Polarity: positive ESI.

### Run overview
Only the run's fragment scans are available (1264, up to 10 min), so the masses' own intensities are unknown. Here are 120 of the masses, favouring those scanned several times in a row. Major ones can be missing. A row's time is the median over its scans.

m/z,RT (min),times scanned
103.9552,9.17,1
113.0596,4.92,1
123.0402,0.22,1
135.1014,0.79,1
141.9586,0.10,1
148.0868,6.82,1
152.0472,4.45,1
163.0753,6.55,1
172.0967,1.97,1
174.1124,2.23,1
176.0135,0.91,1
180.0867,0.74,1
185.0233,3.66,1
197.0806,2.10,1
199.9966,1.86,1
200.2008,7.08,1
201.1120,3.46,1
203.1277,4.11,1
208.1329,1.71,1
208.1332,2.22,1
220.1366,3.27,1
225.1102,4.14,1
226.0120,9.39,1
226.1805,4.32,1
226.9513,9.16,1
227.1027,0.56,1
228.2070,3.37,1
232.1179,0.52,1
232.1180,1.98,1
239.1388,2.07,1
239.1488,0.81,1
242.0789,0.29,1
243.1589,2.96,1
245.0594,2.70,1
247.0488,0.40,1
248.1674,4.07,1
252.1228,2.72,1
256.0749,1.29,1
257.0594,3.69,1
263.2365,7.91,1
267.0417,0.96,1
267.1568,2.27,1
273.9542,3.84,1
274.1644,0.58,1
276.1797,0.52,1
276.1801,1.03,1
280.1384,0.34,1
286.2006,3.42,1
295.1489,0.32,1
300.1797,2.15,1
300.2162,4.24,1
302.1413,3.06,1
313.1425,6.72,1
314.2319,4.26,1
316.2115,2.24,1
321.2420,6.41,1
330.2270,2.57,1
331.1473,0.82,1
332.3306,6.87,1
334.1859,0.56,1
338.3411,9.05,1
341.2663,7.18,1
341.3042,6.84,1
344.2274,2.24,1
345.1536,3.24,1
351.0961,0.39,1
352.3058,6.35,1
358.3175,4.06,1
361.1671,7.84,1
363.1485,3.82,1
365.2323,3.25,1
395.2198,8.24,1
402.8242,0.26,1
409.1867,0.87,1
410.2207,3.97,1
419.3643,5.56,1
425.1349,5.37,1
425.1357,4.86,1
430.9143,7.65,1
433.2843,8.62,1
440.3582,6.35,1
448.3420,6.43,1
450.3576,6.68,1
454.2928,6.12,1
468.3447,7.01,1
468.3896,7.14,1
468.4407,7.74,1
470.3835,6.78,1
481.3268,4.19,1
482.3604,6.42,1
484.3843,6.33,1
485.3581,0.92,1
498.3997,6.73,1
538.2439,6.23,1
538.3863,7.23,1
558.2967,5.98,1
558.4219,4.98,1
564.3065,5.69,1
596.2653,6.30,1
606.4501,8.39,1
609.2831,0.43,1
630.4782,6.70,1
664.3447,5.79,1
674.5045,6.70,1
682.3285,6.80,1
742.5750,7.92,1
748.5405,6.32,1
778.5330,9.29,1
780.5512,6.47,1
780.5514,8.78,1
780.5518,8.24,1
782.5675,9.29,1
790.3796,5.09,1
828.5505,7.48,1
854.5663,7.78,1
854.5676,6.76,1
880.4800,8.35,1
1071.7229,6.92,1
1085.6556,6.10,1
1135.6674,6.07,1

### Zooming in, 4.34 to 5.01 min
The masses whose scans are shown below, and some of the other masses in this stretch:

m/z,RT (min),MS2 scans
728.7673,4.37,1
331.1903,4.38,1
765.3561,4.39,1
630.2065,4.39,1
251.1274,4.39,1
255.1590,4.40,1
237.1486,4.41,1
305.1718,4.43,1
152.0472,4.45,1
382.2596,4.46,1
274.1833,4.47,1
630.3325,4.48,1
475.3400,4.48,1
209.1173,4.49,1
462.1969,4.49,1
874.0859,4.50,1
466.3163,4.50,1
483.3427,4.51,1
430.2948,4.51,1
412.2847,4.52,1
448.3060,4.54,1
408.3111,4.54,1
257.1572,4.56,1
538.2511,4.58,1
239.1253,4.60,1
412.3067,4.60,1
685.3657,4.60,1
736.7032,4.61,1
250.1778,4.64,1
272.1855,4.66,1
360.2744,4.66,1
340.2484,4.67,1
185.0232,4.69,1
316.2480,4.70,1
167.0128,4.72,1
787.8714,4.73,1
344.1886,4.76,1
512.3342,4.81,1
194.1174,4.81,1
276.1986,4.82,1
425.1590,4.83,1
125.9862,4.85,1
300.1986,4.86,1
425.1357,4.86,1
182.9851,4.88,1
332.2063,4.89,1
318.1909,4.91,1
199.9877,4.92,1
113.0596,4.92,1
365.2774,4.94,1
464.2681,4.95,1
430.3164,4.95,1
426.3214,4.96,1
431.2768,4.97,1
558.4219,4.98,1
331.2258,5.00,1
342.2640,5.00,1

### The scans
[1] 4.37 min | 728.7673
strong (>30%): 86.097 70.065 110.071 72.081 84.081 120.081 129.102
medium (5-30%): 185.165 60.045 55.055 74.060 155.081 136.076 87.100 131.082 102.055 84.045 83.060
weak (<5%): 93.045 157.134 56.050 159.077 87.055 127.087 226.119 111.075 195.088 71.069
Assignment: Low-mass fragments fit 110.071 C5H8N3+, 86.097 C5H12N+, 84.081 C5H10N+, 72.081 C4H10N+, 70.065 C4H8N+.

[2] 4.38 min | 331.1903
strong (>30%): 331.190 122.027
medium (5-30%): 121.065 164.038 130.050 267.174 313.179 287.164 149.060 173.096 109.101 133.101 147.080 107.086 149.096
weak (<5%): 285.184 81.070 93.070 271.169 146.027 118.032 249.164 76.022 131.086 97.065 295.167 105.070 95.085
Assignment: C20H27O4+; most likely C20H26O4 as [M+H]+. No structure assigned. (p = 0.90).
Ranked candidates for C20H26O4 [M+H]+:
CC12CCC(=O)C=C1CCC1C2C(=O)CC2(C)C(C(=O)O)CCC12 (in silico) 0.17
CC12C=CC(=O)CC1=CCC1C2CCC2(C)C1CCC2(O)C(=O)O 0.04
other 0.79

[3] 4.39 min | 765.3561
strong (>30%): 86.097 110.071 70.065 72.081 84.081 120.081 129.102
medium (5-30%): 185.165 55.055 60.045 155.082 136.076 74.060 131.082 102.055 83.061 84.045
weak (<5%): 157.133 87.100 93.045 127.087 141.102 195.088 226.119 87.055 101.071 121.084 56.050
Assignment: Low-mass fragments fit 110.071 C5H8N3+, 86.097 C5H12N+, 84.081 C5H10N+, 72.081 C4H10N+, 70.065 C4H8N+.

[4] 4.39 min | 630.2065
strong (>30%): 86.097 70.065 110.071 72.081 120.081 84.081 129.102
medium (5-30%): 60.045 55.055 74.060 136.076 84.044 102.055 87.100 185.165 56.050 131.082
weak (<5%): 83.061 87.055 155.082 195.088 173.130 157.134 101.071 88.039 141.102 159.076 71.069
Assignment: Low-mass fragments fit 120.081 C8H10N+, 110.071 C5H8N3+, 86.097 C5H12N+, 72.081 C4H10N+, 70.065 C4H8N+.

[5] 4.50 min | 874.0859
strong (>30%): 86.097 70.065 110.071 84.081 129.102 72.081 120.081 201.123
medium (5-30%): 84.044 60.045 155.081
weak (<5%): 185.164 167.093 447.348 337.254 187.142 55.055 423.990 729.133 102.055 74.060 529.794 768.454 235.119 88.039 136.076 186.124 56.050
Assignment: Low-mass fragments fit 129.102 C6H13N2O+, 110.071 C5H8N3+, 86.097 C5H12N+, 84.081 C5H10N+, 70.065 C4H8N+.

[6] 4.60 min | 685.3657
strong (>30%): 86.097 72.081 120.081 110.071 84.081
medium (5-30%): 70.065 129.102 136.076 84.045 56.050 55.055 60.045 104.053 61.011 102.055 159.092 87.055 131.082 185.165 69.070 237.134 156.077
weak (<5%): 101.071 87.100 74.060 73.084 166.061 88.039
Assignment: Low-mass fragments fit 120.081 C8H10N+, 110.071 C5H8N3+, 86.097 C5H12N+, 84.081 C5H10N+, 72.081 C4H10N+.

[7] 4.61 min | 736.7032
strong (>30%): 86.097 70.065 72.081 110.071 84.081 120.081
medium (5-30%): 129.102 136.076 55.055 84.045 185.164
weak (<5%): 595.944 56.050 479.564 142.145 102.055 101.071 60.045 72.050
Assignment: Low-mass fragments fit 110.071 C5H8N3+, 86.097 C5H12N+, 84.081 C5H10N+, 72.081 C4H10N+, 70.065 C4H8N+.

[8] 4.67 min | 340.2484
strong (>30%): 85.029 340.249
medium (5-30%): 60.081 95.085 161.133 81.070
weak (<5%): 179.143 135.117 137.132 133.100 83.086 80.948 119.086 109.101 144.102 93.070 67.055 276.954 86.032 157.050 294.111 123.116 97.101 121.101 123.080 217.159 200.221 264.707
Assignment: Probably CAR 12:2, C19H33NO4, as [M+H]+. (p = 0.81)

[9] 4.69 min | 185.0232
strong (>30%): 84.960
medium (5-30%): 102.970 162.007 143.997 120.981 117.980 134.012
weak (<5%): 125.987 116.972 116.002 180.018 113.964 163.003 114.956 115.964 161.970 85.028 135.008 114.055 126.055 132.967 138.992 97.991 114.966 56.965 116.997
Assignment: Probably not a sample metabolite as such: calcium adduct ion, CaC5H9N2O3+. (p = 0.93)

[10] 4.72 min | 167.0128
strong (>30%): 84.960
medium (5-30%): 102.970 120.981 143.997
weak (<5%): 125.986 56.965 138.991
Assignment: Reads as inorganic or metal-containing ion. (p = 0.80)

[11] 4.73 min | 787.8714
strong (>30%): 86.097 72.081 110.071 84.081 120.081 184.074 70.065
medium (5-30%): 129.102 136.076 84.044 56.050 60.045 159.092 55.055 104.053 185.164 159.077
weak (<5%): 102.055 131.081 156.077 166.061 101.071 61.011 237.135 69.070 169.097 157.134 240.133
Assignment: Low-mass fragments fit 120.081 C8H10N+, 110.071 C5H8N3+, 86.097 C5H12N+, 84.081 C5H10N+, 72.081 C4H10N+.

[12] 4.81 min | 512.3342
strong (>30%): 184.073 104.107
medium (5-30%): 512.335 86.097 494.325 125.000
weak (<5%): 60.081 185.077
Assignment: A weak lead: LPC 16:0;O, C24H50NO8P, [M+H]+. (p = 0.99)

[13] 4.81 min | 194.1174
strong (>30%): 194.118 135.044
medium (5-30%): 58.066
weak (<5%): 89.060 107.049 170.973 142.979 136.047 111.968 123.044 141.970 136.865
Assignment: [M]+ of C11H16NO2; best candidate, uncertain: (4-carboxyphenyl)methyl-trimethylazanium, C[N+](C)(C)Cc1ccc(C(=O)O)cc1. (p = 0.58).
Ranked candidates for C11H16NO2 [M]+:
(4-carboxyphenyl)methyl-trimethylazanium, C[N+](C)(C)Cc1ccc(C(=O)O)cc1 0.58
(3-carboxyphenyl)methyl-trimethylazanium, C[N+](C)(C)Cc1cccc(C(=O)O)c1 0.06
other 0.36

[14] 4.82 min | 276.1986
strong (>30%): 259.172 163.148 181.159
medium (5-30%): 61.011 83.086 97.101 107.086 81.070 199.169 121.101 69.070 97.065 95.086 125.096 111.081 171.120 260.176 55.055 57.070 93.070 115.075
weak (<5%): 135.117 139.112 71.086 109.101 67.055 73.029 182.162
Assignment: Formula candidates: C14H30NO2S+, score 0.78. Top candidate: [M+H]+ of C14H29NO2S. Neutral losses: NH3 to 259.172. Low-mass fragments fit 97.101 C7H13+, 83.086 C6H11+, 69.070 C5H9+, 57.070 C4H9+, 55.055 C4H7+.

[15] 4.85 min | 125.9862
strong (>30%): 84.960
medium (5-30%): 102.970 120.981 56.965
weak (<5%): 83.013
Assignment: Probably not a sample metabolite as such: calcium adduct ion, CaC3H4NO2+. (p = 0.65)

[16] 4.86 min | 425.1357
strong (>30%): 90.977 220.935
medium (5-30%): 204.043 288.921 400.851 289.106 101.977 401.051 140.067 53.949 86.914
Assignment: Composition C22H26KO6+; not identified further. This ion alone may not settle the call.

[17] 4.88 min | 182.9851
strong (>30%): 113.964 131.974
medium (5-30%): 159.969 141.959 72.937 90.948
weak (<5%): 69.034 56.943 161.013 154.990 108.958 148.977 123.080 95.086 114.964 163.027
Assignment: Reads as inorganic or metal-containing ion. (p = 0.80)

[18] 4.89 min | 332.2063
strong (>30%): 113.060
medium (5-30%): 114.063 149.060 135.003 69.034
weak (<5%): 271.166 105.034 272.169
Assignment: Tentative composition C16H30NO6+. (p = 0.70).
Ranked candidates for C16H26O6 [M+NH4]+:
C=C(C)C(=O)OCCOCCCCOCCOC(=O)C(=C)C 0.38
other 0.62

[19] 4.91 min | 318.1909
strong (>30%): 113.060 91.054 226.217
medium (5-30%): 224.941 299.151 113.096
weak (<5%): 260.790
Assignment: Tentative composition C15H28NO6+. This scan alone may not settle the call. (p = 0.87)

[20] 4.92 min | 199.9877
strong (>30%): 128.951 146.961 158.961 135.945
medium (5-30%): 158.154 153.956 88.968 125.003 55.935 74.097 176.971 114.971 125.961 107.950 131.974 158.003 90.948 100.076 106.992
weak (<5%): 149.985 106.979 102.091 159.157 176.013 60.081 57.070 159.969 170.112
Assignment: Reads as inorganic or metal-containing ion. (p = 0.80)

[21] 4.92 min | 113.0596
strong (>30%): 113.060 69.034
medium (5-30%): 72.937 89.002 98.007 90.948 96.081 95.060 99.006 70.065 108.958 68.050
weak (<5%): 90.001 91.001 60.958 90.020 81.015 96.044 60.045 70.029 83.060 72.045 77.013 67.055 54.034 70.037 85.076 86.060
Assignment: Composition C6H9O2+; not identified further.

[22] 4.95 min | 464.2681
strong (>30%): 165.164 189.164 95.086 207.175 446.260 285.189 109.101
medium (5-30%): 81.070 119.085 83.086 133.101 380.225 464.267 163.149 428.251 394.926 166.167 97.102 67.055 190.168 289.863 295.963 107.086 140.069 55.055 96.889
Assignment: Formula candidates: C31H34N3O+, score 0.13. Low-mass fragments fit 165.164 C12H21+, 119.085 C9H11+, 109.101 C8H13+, 95.086 C7H11+, 81.070 C6H9+.

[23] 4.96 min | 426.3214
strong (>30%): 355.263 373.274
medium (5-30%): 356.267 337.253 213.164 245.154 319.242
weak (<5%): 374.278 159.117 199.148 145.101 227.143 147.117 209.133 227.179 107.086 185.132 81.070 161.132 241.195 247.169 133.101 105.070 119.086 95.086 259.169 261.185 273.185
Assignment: [M+NH4]+ of cholic acid (C24H40O5); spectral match. CC(CCC(=O)O)C1CCC2C3C(O)CC4CC(O)CCC4(C)C3CC(O)C12C. Belongs to Steroids and steroid derivatives.

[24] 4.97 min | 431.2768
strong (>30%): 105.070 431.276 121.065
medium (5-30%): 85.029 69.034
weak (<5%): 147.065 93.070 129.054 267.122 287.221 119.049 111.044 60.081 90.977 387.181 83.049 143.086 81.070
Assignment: Appears at about the same time as scan 23, and together they fit one molecule, C24H40O5, as [M+NH4]+ there and [M+Na]+ here. [M+Na]+ of C24H40O5; a weak lead is cholic acid, CC(CCC(=O)O)C1CCC2C3C(O)CC4CC(O)CCC4(C)C3CC(O)C12C or something close to it. This scan alone may not settle the call. (p = 0.54).
Ranked candidates for C24H40O5 [M+Na]+:
cholic acid, CC(CCC(=O)O)C1CCC2C3C(O)CC4CC(O)CCC4(C)C3CC(O)C12C 0.09
Muricholic acid, CC(CCC(=O)O)C1CCC2C3C(O)C(O)C4CC(O)CCC4(C)C3CCC12C 0.07
6a,12a-Dihydroxylithocholic acid, CC(CCC(=O)O)C1CCC2C3CC(O)C4CC(O)CCC4(C)C3CC(O)C12C 0.06
3alpha,11beta,12beta-Trihydroxy-5beta-cholan-24-oic Acid, CC(CCC(=O)O)C1CCC2C3CCC4CC(O)CCC4(C)C3C(O)C(O)C12C 0.05
1,3,12-Trihydroxycholan-24-oic acid, CC(CCC(=O)O)C1CCC2C3CCC4CC(O)CC(O)C4(C)C3CC(O)C12C 0.04
other 0.69

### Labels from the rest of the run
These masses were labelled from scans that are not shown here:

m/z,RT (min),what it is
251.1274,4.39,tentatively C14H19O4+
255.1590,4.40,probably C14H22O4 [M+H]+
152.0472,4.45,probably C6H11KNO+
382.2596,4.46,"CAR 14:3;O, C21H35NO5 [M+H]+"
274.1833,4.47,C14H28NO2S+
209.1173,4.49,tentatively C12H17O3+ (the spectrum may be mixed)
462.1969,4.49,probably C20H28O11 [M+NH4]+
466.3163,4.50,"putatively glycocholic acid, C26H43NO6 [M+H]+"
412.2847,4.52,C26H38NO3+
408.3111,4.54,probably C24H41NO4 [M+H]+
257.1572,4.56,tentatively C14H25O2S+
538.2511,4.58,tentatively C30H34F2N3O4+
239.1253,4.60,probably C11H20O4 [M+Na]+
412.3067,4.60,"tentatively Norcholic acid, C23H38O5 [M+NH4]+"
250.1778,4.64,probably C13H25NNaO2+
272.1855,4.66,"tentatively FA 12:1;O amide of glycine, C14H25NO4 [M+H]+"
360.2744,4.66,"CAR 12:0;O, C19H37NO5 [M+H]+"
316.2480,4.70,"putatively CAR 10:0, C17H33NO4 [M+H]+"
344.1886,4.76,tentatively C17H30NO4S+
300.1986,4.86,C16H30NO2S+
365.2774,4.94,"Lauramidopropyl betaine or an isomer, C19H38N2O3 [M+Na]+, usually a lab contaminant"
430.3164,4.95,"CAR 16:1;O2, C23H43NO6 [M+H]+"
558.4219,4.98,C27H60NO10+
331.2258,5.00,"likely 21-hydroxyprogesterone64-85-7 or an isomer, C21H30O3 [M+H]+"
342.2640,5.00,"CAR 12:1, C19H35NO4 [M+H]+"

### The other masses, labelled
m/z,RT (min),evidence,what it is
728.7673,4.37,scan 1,no label
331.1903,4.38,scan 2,probably C20H26O4 [M+H]+
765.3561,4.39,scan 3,no label
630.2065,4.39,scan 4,no label
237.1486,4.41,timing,probably [M+H-H2O]+ of the molecule that gives 255.1590 (C14H22O4)
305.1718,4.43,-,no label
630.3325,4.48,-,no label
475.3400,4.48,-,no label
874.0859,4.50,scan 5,no label
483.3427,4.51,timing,probably [M+NH4]+ of the molecule that gives 466.3163 (putatively glycocholic acid)
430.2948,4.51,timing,probably [M+H-2H2O]+ of the molecule that gives 466.3163 (putatively glycocholic acid)
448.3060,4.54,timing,probably [M+H-H2O]+ of the molecule that gives 466.3163 (putatively glycocholic acid)
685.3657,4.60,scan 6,no label
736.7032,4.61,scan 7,no label
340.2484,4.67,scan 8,"likely CAR 12:2, C19H33NO4 [M+H]+"
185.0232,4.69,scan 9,probably a calcium adduct ion
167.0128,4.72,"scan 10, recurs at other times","probably an inorganic or metal-containing ion (perhaps background, or a peak's tail)"
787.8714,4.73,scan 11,no label
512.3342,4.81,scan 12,"tentatively LPC 16:0;O, C24H50NO8P [M+H]+"
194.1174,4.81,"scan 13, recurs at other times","tentatively (4-carboxyphenyl)methyl-trimethylazanium, C11H16NO2 [M]+, usually a lab contaminant (perhaps background, or a peak's tail)"
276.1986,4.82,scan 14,no label
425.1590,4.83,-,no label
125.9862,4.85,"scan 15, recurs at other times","probably a calcium adduct ion (perhaps background, or a peak's tail)"
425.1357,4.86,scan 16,probably C22H26KO6+
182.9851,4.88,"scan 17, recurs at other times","probably an inorganic or metal-containing ion (perhaps background, or a peak's tail)"
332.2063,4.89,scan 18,tentatively C16H30NO6+
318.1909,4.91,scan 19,tentatively C15H28NO6+
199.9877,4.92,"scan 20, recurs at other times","probably an inorganic or metal-containing ion (perhaps background, or a peak's tail)"
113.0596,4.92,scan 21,probably C6H9O2+
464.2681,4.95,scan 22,no label
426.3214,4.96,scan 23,"putatively cholic acid, C24H40O5 [M+NH4]+"
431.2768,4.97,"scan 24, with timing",probably [M+Na]+ of the molecule that gives 426.3214 (putatively cholic acid)

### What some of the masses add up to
- At 4.40 min, 2 masses probably come from one molecule, C14H22O4: 255.1590 [M+H]+ and 237.1486 [M+H-H2O]+.
- At 4.50 min, 4 masses probably come from one molecule, putatively glycocholic acid (C26H43NO6): 466.3163 [M+H]+, 483.3427 [M+NH4]+, 448.3060 [M+H-H2O]+ and 430.2948 [M+H-2H2O]+.
- At 4.96 min, 2 masses probably come from one molecule, putatively cholic acid (C24H40O5): 426.3214 [M+NH4]+ and 431.2768 [M+Na]+.